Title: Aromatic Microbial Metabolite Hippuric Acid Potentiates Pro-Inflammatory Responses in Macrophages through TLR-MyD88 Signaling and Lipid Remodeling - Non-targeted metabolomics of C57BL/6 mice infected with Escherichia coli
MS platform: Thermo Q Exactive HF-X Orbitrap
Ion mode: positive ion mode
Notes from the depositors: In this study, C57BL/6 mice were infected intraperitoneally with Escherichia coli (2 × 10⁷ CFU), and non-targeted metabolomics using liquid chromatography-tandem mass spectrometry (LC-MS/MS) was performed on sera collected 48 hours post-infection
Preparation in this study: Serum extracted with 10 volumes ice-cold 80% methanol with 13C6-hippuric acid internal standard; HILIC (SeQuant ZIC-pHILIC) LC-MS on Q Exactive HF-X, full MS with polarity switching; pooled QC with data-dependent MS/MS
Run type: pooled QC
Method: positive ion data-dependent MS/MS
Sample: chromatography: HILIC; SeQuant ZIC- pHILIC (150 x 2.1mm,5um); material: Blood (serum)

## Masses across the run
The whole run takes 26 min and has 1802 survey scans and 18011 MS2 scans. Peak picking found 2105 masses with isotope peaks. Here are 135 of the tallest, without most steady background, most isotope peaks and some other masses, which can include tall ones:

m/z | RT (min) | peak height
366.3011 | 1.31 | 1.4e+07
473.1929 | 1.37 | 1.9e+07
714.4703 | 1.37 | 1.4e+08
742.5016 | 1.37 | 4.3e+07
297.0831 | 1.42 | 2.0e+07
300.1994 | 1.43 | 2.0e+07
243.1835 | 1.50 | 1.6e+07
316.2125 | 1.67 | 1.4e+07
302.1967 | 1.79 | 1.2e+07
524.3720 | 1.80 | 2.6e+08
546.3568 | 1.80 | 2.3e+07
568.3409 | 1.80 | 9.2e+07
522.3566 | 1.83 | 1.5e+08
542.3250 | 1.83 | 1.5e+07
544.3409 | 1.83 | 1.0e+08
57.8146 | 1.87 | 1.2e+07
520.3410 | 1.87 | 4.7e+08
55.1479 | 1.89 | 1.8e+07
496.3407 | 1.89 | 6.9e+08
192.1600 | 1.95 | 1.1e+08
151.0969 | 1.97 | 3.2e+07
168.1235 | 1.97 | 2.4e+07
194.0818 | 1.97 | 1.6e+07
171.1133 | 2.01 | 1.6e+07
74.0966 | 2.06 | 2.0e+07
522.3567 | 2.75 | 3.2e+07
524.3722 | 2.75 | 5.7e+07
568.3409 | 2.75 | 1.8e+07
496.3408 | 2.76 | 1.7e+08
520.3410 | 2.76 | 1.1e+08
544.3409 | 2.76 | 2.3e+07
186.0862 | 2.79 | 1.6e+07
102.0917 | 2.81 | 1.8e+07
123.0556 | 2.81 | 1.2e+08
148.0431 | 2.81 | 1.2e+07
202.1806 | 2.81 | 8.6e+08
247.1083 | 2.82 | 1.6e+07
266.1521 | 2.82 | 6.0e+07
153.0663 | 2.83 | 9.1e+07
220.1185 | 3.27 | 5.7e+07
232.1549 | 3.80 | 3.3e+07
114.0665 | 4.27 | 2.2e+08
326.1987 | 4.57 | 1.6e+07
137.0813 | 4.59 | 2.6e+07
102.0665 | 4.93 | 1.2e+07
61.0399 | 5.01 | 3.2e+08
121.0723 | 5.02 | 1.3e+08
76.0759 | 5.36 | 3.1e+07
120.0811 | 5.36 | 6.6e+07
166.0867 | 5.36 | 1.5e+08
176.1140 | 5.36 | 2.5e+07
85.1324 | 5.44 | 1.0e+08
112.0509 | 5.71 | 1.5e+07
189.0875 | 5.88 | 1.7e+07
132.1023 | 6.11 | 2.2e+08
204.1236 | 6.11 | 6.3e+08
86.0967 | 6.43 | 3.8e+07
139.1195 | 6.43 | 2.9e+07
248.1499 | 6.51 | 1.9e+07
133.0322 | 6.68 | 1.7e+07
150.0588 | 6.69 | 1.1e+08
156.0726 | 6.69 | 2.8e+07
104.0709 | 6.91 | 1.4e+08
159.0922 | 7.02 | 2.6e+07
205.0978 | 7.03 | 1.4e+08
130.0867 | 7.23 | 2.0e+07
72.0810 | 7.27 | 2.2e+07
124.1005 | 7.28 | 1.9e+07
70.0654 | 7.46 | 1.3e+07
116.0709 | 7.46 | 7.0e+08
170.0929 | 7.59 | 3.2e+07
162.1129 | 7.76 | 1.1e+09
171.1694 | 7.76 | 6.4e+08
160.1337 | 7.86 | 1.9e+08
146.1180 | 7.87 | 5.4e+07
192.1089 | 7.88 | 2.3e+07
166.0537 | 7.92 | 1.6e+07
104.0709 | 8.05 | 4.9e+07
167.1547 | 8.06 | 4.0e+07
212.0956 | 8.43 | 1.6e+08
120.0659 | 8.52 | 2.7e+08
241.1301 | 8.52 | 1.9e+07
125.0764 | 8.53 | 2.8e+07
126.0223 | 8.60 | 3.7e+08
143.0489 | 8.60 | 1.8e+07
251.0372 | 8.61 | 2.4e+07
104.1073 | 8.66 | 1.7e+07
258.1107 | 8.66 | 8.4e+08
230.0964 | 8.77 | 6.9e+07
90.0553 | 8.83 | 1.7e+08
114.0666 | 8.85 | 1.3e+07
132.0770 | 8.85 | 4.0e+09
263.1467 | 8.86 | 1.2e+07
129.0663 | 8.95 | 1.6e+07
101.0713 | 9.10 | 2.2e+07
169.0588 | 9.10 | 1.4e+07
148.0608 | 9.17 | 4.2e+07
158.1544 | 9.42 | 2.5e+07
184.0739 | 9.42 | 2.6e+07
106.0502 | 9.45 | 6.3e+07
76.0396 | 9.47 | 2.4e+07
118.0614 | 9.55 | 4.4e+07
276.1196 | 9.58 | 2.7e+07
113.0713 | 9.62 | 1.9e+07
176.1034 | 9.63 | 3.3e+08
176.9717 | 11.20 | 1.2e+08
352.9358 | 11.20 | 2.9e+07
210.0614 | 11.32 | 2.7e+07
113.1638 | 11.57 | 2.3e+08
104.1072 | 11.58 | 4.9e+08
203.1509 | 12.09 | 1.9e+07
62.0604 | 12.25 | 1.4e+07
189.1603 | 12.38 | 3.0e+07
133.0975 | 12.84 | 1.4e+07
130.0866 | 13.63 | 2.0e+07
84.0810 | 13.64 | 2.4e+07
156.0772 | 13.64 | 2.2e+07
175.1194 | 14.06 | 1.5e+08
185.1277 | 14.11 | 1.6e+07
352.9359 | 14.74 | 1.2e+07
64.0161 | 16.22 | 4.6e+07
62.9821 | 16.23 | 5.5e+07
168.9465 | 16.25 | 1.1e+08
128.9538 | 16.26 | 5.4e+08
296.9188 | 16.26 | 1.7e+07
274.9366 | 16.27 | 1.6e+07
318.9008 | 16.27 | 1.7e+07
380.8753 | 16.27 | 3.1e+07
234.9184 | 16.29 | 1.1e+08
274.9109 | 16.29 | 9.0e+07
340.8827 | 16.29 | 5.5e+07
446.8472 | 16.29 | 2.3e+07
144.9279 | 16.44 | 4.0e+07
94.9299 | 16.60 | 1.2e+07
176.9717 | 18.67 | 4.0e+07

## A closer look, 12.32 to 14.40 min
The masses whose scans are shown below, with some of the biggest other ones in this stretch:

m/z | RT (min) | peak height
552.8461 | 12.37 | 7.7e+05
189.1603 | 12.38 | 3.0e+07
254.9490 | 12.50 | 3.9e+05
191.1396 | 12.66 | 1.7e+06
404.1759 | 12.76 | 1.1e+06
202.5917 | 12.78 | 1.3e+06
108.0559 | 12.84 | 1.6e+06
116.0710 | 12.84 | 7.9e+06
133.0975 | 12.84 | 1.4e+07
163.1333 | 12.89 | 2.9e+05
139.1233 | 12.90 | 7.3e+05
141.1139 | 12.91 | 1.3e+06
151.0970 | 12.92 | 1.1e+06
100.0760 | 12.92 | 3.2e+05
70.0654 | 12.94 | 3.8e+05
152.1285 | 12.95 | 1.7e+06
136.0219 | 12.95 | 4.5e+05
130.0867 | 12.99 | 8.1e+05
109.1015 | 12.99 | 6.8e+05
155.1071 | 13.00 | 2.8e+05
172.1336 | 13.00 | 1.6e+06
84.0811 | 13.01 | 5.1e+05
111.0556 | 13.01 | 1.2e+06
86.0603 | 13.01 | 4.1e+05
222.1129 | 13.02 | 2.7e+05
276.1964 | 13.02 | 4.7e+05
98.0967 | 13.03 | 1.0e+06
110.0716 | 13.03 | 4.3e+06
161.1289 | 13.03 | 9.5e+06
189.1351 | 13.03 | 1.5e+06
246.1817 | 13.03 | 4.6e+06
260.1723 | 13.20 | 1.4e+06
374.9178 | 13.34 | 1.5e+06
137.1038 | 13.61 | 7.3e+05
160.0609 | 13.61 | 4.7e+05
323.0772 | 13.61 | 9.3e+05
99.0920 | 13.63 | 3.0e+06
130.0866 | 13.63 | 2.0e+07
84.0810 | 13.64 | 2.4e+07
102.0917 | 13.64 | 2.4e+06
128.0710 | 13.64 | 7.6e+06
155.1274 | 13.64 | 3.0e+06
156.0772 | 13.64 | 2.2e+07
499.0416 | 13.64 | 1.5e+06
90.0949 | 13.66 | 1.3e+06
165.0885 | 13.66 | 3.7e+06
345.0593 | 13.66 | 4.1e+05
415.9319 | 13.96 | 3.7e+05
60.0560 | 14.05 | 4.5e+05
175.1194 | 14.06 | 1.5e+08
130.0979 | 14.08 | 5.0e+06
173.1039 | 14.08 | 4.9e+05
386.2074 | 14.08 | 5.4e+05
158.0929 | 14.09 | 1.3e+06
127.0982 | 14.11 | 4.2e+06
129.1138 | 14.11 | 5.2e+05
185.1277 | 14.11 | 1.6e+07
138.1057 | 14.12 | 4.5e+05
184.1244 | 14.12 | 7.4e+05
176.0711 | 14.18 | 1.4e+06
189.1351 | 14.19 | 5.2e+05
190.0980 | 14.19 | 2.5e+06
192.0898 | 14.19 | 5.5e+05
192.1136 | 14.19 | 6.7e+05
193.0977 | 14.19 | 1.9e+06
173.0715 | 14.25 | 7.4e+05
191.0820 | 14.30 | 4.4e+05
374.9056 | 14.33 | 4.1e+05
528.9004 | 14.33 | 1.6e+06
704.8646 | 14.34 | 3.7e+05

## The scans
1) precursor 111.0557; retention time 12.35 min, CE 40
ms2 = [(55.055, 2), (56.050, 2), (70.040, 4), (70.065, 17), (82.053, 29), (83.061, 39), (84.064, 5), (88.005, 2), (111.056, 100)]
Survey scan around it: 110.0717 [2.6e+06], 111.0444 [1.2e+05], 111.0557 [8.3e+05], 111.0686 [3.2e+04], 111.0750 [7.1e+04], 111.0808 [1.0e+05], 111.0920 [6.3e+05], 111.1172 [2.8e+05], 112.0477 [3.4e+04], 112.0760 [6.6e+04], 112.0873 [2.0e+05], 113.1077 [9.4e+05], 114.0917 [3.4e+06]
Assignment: Likely Imidazole-4-acetaldehyde, O=CCc1c[nH]cn1 (C5H6N2O, [M+H]+). Likely class: Azoles. The spectrum may be mixed.
Peak assignments: 55.055 C4H7+ (loss of CN2O) | 56.050 C3H6N+ (loss of C2HNO) | 83.061 C4H7N2+ (loss of CO) | 111.056 C5H7N2O+ (precursor)
Ranked candidates for C5H6N2O [M+H]+: Imidazole-4-acetaldehyde, O=CCc1c[nH]cn1 71% | none of these 29%

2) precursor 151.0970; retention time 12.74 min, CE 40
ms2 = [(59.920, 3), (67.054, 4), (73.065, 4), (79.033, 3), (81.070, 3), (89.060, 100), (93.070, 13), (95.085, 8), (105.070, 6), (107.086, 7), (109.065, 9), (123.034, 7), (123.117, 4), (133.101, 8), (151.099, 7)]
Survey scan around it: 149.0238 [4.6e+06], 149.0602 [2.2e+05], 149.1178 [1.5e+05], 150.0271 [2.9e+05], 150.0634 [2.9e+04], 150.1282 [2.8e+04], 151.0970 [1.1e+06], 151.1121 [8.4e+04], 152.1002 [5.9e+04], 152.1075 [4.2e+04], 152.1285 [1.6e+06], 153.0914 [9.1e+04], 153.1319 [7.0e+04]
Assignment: C6H15O4+; most likely C6H14O4 as [M+H]+. No structure assigned.
Peak assignments: 73.065 C4H9O+ (loss of C2H6O3) | 89.060 C4H9O2+ (loss of C2H6O2)
Ranked candidates for C6H14O4 [M+H]+: Triethylene glycol, OCCOCCOCCO 51% | none of these 49%

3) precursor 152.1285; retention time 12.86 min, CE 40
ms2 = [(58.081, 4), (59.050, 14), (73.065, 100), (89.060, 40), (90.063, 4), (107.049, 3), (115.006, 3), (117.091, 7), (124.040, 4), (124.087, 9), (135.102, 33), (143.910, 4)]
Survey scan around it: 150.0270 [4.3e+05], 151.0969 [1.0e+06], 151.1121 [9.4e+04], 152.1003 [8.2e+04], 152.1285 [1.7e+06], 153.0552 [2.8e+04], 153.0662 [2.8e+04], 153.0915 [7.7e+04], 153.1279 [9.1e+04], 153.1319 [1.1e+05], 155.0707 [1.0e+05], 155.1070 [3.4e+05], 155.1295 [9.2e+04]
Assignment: C6H18NO3+; most likely C6H14O3 as [M+NH4]+. No structure assigned. Likely class: Organooxygen compounds.
Peak assignments: 59.050 C3H7O+ | 73.065 C4H9O+ | 89.060 C4H9O2+ | 117.091 C6H13O2+ (loss of H2O + NH3) | 135.102 C6H15O3+ (loss of NH3)
Ranked candidates for C6H14O3 [M+NH4]+: 2-(2-Ethoxyethoxy)ethanol, CCOCCOCCO 60% | none of these 40%

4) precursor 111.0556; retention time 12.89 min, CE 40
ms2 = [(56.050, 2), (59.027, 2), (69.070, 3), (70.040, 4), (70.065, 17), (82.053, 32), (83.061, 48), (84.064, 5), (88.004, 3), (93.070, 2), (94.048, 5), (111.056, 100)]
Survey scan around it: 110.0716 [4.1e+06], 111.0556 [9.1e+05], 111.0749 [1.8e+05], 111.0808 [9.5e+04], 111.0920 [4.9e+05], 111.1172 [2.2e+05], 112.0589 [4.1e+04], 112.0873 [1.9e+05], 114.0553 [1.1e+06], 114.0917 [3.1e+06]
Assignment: C5H7N2O+; most likely C5H6N2O as [M+H]+. No structure assigned. A better scan would help confirm this. The spectrum may be mixed.
Peak assignments: 56.050 C3H6N+ (loss of C2HNO) | 83.061 C4H7N2+ (loss of CO) | 111.056 C5H7N2O+ (precursor)
Ranked candidates for C5H6N2O [M+H]+: Imidazole-4-acetaldehyde, O=CCc1c[nH]cn1 32% | none of these 68%

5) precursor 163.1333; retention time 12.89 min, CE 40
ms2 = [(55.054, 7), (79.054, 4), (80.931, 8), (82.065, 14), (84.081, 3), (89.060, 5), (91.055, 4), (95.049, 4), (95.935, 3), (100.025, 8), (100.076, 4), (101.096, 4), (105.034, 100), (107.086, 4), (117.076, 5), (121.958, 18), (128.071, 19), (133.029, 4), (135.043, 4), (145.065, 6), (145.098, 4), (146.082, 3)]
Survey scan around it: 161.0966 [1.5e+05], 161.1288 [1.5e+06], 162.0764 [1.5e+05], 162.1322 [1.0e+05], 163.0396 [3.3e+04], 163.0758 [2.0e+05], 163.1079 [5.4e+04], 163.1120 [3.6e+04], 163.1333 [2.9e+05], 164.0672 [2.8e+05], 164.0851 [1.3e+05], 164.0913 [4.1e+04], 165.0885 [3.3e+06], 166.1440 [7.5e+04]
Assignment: C8H19O3+; most likely C8H18O3 as [M+H]+. No structure assigned. Much of the strong signal is not assigned to this ion. The spectrum may be mixed.

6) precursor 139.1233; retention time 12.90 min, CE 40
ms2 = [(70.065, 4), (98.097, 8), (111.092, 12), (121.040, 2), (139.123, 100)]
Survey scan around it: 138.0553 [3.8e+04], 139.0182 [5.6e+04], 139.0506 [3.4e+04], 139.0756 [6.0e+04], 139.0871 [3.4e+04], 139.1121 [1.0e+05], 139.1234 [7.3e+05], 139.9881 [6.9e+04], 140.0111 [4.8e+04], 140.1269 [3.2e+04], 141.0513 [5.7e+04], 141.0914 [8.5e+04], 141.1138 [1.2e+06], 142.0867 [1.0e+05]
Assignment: Composition C8H15N2+; not identified further.
Peak assignments: 70.065 C4H8N+ (loss of C4H7N) | 98.097 C6H12N+ (loss of C2H3N) | 111.092 C6H11N2+ (loss of C2H4) | 139.123 C8H15N2+ (precursor)

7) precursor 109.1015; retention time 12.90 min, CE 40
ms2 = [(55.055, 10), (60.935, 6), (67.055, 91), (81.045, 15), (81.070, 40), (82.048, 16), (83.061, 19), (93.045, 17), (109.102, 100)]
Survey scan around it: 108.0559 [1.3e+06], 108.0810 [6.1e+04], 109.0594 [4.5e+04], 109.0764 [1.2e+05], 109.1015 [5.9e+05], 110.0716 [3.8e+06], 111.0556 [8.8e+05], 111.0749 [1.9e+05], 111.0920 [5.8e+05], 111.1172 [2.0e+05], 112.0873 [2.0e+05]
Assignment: Composition C8H13+; not identified further.
Peak assignments: 55.055 C4H7+ (loss of C4H6) | 67.055 C5H7+ (loss of C3H6) | 81.070 C6H9+ (loss of C2H4) | 109.102 C8H13+ (precursor)

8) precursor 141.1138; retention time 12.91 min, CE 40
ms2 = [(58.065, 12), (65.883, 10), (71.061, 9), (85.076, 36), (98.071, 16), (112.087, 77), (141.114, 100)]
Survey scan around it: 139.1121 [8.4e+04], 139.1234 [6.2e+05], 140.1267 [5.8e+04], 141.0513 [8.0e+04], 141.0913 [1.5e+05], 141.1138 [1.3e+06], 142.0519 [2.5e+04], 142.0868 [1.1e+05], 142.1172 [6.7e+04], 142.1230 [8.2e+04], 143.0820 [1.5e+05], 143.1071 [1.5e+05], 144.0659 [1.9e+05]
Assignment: Neutral formula C6H12N4 ([M+H]+); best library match Methenamine, SMILES C1N2CN3CN1CN(C2)C3.
Peak assignments: 58.065 C3H8N+ (loss of C3H5N3) | 71.061 C3H7N2+ (loss of C3H6N2) | 85.076 C4H9N2+ (loss of C2H4N2) | 98.071 C4H8N3+ (loss of C2H5N) | 112.087 C5H10N3+ (loss of CH3N) | 141.114 C6H13N4+ (precursor)

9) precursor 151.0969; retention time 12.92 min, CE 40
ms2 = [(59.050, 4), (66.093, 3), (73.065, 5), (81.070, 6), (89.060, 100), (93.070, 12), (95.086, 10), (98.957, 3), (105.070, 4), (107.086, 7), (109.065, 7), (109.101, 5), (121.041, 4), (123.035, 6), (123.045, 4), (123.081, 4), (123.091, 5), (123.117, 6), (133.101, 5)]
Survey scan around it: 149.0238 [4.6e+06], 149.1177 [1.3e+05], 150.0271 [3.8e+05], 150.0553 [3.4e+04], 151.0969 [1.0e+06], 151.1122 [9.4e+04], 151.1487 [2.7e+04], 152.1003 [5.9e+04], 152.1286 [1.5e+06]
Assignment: C6H15O4+; most likely C6H14O4 as [M+H]+. No structure assigned. Likely class: Organooxygen compounds.
Peak assignments: 59.050 C3H7O+ (loss of C3H8O3) | 73.065 C4H9O+ (loss of C2H6O3) | 89.060 C4H9O2+ (loss of C2H6O2)
Ranked candidates for C6H14O4 [M+H]+: Triethylene glycol, OCCOCCOCCO 51% | none of these 49%

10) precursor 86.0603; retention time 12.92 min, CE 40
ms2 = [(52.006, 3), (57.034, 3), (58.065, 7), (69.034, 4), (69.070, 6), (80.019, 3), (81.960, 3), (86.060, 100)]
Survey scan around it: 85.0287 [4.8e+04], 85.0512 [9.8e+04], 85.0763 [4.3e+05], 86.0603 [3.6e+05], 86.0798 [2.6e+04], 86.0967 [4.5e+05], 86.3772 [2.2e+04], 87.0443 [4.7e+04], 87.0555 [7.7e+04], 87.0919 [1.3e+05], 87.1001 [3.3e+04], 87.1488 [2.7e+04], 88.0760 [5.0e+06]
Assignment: C4H8NO+; most likely C4H7NO as [M+H]+. No structure assigned. The spectrum may be mixed.

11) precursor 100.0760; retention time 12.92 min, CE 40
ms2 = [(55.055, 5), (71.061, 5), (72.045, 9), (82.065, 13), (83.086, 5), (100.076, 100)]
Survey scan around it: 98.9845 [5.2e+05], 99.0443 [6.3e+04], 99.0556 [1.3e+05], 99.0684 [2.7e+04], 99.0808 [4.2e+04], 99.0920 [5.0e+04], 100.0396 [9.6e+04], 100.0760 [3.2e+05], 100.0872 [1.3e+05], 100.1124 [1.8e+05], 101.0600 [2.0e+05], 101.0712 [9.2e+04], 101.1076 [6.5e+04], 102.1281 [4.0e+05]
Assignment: Composition C5H10NO+; not identified further.
Peak assignments: 55.055 C4H7+ (loss of CH3NO) | 72.045 C3H6NO+ (loss of C2H4) | 82.065 C5H8N+ (loss of H2O) | 100.076 C5H10NO+ (precursor)
Ranked candidates for C5H9NO [M+H]+: Cyclopentan-1-one oxime, ON=C1CCCC1 26% | 1-azabicyclo[3.1.0]hexan-5-ol, OC12CCCN1C2 5% | none of these 69%

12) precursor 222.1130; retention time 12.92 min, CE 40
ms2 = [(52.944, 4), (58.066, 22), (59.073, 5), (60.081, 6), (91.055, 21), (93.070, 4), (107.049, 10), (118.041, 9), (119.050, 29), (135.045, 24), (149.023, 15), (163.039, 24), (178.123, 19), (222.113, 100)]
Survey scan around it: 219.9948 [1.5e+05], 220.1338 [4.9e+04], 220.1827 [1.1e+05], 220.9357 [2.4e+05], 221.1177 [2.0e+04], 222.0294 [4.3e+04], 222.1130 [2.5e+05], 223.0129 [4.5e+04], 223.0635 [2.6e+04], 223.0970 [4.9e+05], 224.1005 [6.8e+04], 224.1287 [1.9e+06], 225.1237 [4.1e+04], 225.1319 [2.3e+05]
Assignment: C12H16NO3+; most likely C12H16NO3 as [M]+. No structure assigned.
Peak assignments: 58.066 C3H8N+ | 60.081 C3H10N+ | 91.055 C7H7+ | 93.070 C7H9+ | 107.049 C7H7O+ | 118.041 C8H6O+• | 119.050 C8H7O+ | 135.045 C8H7O2+ (loss of C4H9NO) | 149.023 C8H5O3+ (loss of C4H11N) | 163.039 C9H7O3+ (loss of C3H9N) | 178.123 C11H16NO+ (loss of CO2) | 222.113 C12H16NO3+ (precursor)
Ranked candidates for C12H16NO3 [M]+: C[N+](C)(C)CC(=O)c1ccc(C(=O)O)cc1 (in silico) 20% | none of these 80%

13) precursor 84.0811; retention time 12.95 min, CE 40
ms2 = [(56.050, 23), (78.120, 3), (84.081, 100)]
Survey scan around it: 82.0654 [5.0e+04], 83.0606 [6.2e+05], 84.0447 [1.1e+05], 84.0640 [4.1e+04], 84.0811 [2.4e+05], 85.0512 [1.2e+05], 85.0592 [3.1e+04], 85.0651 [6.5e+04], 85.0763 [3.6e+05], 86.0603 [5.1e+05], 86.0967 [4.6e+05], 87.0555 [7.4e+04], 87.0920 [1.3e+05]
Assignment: Composition C5H10N+; not identified further. May be an in-source fragment.
Peak assignments: 56.050 C3H6N+ (loss of C2H4) | 84.081 C5H10N+ (precursor)

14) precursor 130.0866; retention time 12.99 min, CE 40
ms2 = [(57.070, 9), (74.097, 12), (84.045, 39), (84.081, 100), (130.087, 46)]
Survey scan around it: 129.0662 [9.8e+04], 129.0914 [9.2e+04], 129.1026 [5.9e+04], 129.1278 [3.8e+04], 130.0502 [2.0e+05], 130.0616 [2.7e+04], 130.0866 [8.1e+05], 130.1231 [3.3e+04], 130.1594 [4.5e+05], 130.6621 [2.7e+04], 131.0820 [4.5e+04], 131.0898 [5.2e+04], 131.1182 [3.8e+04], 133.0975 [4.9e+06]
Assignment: Composition C6H12NO2+; not identified further. May be an in-source fragment.
Peak assignments: 57.070 C4H9+ (loss of C2H3NO2) | 74.097 C4H12N+ (loss of C2O2) | 84.045 C4H6NO+ (loss of C2H6O) | 84.081 C5H10N+ (loss of CH2O2) | 130.087 C6H12NO2+ (precursor)

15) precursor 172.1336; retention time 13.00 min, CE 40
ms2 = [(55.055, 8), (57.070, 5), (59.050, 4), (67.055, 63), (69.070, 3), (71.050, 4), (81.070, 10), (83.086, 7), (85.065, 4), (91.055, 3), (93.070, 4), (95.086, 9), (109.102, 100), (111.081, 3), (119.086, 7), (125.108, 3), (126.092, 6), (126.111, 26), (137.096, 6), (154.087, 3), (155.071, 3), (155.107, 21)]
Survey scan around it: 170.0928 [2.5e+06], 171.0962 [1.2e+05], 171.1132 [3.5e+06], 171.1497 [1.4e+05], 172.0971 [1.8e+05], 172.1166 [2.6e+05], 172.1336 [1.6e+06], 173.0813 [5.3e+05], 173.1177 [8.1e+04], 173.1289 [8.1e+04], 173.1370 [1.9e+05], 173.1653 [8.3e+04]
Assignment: Composition C9H18NO2+; not identified further.
Peak assignments: 55.055 C4H7+ | 57.070 C4H9+ | 59.050 C3H7O+ | 67.055 C5H7+ | 71.050 C4H7O+ | 81.070 C6H9+ (loss of C3H9NO2) | 83.086 C6H11+ (loss of C3H7NO2) | 85.065 C5H9O+ (loss of C4H9NO) | 95.086 C7H11+ (loss of C2H7NO2) | 109.102 C8H13+ (loss of CH5NO2) | 119.086 C9H11+ (loss of 2 H2O + NH3) | 137.096 C9H13O+ (loss of H2O + NH3) | 155.107 C9H15O2+ (loss of NH3)

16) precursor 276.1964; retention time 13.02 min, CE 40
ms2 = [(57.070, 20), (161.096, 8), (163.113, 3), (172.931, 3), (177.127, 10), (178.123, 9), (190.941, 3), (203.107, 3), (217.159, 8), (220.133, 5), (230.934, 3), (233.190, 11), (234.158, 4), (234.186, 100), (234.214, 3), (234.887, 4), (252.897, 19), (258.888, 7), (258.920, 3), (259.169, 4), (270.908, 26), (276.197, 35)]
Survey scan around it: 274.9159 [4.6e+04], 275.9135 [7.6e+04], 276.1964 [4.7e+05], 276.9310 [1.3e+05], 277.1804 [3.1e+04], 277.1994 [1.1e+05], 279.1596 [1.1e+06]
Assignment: Composition C17H26NO2+; not identified further.
Peak assignments: 57.070 C4H9+ | 161.096 C11H13O+ | 177.127 C12H17O+ (loss of C5H9NO) | 178.123 C11H16NO+ (loss of C6H10O) | 217.159 C15H21O+ (loss of C2H5NO) | 220.133 C13H18NO2+ (loss of C4H8) | 234.186 C15H24NO+ (loss of C2H2O) | 276.197 C17H26NO2+ (precursor)
Ranked candidates for C17H25NO2 [M+H]+: CC(C)(C)c1cc(C2CC(=O)N2)cc(C(C)(C)C)c1O (in silico) 10% | 3-(3,5-ditert-butyl-2-hydroxyphenyl)prop-2-enamide, CC(C)(C)c1cc(C=CC(N)=O)c(O)c(C(C)(C)C)c1 3% | none of these 87%

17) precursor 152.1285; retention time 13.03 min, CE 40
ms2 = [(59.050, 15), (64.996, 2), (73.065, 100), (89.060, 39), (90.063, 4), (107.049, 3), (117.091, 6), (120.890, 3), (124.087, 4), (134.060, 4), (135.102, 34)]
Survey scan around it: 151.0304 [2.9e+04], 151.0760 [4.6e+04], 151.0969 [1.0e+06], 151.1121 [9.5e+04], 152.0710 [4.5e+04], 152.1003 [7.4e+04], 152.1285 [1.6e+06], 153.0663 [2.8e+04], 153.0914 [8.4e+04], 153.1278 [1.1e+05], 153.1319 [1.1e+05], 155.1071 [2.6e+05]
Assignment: C6H18NO3+; most likely C6H14O3 as [M+NH4]+. No structure assigned. Likely class: Organooxygen compounds.
Peak assignments: 59.050 C3H7O+ | 73.065 C4H9O+ | 89.060 C4H9O2+ | 117.091 C6H13O2+ (loss of H2O + NH3) | 135.102 C6H15O3+ (loss of NH3)
Ranked candidates for C6H14O3 [M+NH4]+: 2-(2-Ethoxyethoxy)ethanol, CCOCCOCCO 60% | none of these 40%

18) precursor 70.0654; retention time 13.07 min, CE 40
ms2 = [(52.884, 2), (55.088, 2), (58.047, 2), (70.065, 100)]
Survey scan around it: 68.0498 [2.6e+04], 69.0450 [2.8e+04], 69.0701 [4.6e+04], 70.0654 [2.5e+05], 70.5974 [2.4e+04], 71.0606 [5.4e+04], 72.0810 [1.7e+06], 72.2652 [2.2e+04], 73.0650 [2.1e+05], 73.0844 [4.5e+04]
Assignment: Tentative composition C4H8N+. May be an in-source fragment.

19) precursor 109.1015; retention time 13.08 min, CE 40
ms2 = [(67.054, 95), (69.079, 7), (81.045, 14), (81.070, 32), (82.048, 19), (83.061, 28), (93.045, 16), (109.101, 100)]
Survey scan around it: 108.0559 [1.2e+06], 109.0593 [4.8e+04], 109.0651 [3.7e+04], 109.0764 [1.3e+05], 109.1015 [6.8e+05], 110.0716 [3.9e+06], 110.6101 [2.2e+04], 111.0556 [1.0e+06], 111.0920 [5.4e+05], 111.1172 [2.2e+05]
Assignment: Composition C8H13+; not identified further.
Peak assignments: 67.054 C5H7+ (loss of C3H6) | 81.070 C6H9+ (loss of C2H4) | 109.101 C8H13+ (precursor)

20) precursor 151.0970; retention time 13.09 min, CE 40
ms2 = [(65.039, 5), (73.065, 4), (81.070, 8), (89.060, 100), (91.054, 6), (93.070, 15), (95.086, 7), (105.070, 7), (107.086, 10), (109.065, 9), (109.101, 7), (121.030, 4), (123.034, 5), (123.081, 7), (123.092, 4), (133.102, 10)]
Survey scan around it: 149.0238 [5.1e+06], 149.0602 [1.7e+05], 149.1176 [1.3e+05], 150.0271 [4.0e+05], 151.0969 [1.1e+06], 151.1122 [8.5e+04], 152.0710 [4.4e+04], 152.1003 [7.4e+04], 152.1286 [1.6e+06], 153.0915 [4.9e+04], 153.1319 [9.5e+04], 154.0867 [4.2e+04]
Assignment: C6H15O4+; most likely C6H14O4 as [M+H]+. No structure assigned. Likely class: Organooxygen compounds.
Peak assignments: 65.039 C5H5+ | 73.065 C4H9O+ (loss of C2H6O3) | 89.060 C4H9O2+ (loss of C2H6O2)
Ranked candidates for C6H14O4 [M+H]+: Triethylene glycol, OCCOCCOCCO 52% | none of these 48%

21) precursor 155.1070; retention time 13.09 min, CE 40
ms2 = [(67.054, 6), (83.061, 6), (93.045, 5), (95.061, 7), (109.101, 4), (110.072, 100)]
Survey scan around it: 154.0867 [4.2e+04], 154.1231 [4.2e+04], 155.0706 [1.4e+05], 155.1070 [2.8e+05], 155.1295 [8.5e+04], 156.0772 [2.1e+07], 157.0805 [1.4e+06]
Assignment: Composition C9H15O2+; not identified further. A better scan would help confirm this.

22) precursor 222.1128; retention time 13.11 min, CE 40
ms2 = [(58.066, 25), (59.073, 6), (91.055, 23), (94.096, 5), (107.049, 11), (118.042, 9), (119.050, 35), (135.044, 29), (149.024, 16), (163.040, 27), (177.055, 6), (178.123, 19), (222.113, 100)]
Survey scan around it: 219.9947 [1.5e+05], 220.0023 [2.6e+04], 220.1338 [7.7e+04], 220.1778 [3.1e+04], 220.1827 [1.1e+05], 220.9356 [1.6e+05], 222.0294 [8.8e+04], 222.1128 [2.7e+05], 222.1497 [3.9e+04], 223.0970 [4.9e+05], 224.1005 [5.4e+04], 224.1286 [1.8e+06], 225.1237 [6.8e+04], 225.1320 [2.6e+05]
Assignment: C12H16NO3+; most likely C12H16NO3 as [M]+. No structure assigned.
Peak assignments: 58.066 C3H8N+ | 91.055 C7H7+ | 107.049 C7H7O+ | 118.042 C8H6O+• | 119.050 C8H7O+ | 135.044 C8H7O2+ (loss of C4H9NO) | 149.024 C8H5O3+ (loss of C4H11N) | 163.040 C9H7O3+ (loss of C3H9N) | 177.055 C10H9O3+ (loss of C2H7N) | 178.123 C11H16NO+ (loss of CO2) | 222.113 C12H16NO3+ (precursor)
Ranked candidates for C12H16NO3 [M]+: C[N+](C)(C)CC(=O)c1ccc(C(=O)O)cc1 (in silico) 20% | none of these 80%

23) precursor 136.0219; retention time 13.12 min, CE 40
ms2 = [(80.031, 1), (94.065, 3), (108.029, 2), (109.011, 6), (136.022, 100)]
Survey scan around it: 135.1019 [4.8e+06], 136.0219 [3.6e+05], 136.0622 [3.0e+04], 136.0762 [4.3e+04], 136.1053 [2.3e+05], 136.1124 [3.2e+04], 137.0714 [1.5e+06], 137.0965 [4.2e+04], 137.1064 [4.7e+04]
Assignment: Composition C7H6NS+; not identified further.
Peak assignments: 109.011 C6H5S+ (loss of HCN) | 136.022 C7H6NS+ (precursor)

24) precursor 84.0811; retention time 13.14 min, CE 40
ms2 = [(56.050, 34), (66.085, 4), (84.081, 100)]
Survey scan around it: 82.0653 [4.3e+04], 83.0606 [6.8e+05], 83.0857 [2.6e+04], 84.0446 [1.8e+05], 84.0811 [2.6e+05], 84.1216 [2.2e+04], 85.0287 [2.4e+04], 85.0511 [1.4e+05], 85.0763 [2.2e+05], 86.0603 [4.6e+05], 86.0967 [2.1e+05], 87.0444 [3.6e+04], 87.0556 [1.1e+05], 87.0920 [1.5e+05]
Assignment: Composition C5H10N+; not identified further. May be an in-source fragment.
Peak assignments: 56.050 C3H6N+ (loss of C2H4) | 84.081 C5H10N+ (precursor)

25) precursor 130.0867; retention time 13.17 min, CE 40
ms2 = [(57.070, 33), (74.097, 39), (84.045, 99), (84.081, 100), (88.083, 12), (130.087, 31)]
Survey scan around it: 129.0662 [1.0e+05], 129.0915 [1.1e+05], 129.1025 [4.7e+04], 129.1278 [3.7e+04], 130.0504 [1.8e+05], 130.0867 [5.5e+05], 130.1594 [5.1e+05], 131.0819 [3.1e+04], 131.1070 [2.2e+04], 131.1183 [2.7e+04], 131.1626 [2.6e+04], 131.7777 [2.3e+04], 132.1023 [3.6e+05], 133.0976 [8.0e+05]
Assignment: Composition C6H12NO2+; not identified further. May be an in-source fragment.
Peak assignments: 57.070 C4H9+ (loss of C2H3NO2) | 74.097 C4H12N+ (loss of C2O2) | 84.045 C4H6NO+ (loss of C2H6O) | 84.081 C5H10N+ (loss of CH2O2) | 130.087 C6H12NO2+ (precursor)

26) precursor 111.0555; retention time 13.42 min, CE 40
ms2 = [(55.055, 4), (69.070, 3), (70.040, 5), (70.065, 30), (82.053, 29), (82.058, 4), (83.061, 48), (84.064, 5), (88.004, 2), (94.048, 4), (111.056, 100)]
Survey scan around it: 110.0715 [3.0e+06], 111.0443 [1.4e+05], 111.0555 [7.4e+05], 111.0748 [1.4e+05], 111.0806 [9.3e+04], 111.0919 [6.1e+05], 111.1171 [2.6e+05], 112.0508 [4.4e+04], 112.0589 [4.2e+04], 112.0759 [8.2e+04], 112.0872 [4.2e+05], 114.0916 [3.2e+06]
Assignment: C5H7N2O+; most likely C5H6N2O as [M+H]+. No structure assigned.
Peak assignments: 55.055 C4H7+ (loss of CN2O) | 83.061 C4H7N2+ (loss of CO) | 111.056 C5H7N2O+ (precursor)
Ranked candidates for C5H6N2O [M+H]+: Imidazole-4-acetaldehyde, O=CCc1c[nH]cn1 19% | none of these 81%

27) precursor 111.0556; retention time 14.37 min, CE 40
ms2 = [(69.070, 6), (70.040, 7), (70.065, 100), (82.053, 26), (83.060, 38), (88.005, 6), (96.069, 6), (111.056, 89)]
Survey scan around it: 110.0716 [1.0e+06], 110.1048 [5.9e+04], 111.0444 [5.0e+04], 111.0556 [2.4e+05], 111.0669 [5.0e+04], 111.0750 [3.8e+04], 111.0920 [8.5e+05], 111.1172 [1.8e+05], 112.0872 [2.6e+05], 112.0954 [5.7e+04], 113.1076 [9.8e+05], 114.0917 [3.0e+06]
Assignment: C5H7N2O+; most likely C5H6N2O as [M+H]+. No structure assigned. The spectrum may be mixed.

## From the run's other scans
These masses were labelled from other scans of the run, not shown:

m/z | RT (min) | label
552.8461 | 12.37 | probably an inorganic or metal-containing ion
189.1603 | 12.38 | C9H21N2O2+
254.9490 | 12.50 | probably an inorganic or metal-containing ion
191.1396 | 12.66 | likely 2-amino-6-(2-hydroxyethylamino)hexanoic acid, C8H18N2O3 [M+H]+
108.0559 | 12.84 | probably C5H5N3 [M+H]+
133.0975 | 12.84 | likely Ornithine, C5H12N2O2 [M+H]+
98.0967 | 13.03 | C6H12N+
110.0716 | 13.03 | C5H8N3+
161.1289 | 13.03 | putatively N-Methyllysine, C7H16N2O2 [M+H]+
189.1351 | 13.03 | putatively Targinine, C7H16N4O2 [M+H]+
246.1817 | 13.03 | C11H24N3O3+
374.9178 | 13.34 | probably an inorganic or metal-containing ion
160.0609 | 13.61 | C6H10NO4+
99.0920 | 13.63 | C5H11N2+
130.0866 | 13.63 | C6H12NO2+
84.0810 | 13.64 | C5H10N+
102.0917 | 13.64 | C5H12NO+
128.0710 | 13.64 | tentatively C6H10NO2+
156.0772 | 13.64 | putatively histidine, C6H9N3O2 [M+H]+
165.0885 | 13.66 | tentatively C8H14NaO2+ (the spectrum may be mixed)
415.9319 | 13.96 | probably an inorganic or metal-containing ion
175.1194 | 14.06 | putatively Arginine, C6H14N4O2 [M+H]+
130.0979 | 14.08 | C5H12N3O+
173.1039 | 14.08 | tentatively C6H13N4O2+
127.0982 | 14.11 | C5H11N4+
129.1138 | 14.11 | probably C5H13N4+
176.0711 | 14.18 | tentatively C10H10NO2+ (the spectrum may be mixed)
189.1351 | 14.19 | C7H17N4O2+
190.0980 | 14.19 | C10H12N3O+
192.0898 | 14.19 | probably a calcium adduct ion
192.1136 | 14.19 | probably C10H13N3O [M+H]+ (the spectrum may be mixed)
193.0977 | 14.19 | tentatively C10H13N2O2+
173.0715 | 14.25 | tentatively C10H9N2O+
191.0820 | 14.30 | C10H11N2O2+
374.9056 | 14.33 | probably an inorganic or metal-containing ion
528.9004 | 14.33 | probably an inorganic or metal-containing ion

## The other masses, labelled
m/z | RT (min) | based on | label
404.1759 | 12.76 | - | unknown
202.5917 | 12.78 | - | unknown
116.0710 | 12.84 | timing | probably [M+H-NH3]+ of the molecule that gives 133.0975 (likely Ornithine)
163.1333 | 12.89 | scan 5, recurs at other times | probably C8H18O3 [M+H]+ (the spectrum may be mixed) (perhaps background, or a peak's tail)
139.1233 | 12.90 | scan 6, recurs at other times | C8H15N2+ (perhaps background, or a peak's tail)
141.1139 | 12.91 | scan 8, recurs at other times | putatively Methenamine, C6H12N4 [M+H]+, usually a lab contaminant (perhaps background, or a peak's tail)
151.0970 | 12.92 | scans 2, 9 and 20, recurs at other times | probably C6H14O4 [M+H]+ (perhaps background, or a peak's tail)
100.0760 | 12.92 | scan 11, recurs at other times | C5H10NO+ (perhaps background, or a peak's tail)
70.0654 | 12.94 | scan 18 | tentatively C4H8N+
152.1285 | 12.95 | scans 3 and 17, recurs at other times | probably C6H14O3 [M+NH4]+ (perhaps background, or a peak's tail)
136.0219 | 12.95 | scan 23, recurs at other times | C7H6NS+ (perhaps background, or a peak's tail)
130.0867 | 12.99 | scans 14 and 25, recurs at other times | C6H12NO2+ (perhaps background, or a peak's tail)
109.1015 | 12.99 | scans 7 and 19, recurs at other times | C8H13+ (perhaps background, or a peak's tail)
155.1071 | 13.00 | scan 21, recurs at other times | probably C9H15O2+ (perhaps background, or a peak's tail)
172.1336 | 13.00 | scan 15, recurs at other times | C9H18NO2+ (perhaps background, or a peak's tail)
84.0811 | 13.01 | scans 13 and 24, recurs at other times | probably C5H10N+ (perhaps background, or a peak's tail)
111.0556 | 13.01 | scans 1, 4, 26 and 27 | likely Imidazole-4-acetaldehyde, C5H6N2O [M+H]+ (the spectrum may be mixed)
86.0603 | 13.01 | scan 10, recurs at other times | probably C4H7NO [M+H]+ (the spectrum may be mixed) (perhaps background, or a peak's tail)
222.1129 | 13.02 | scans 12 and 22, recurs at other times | probably C12H16NO3 [M]+ (perhaps background, or a peak's tail)
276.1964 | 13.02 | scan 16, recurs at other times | C17H26NO2+ (perhaps background, or a peak's tail)
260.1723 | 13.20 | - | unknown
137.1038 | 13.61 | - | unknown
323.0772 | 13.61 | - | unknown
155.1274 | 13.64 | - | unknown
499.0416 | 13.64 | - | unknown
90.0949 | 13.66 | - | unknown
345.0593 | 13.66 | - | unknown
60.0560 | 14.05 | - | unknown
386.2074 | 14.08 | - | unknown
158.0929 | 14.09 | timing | probably [M+H-NH3]+ of the molecule that gives 175.1194 (putatively Arginine)
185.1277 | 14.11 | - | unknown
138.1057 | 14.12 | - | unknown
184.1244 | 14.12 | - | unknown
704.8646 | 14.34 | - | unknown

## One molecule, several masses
- At 12.84 min, 2 masses probably come from one molecule, likely Ornithine (C5H12N2O2): 133.0975 [M+H]+ and 116.0710 [M+H-NH3]+.
- At 14.06 min, 2 masses probably come from one molecule, putatively Arginine (C6H14N4O2): 175.1194 [M+H]+ and 158.0929 [M+H-NH3]+.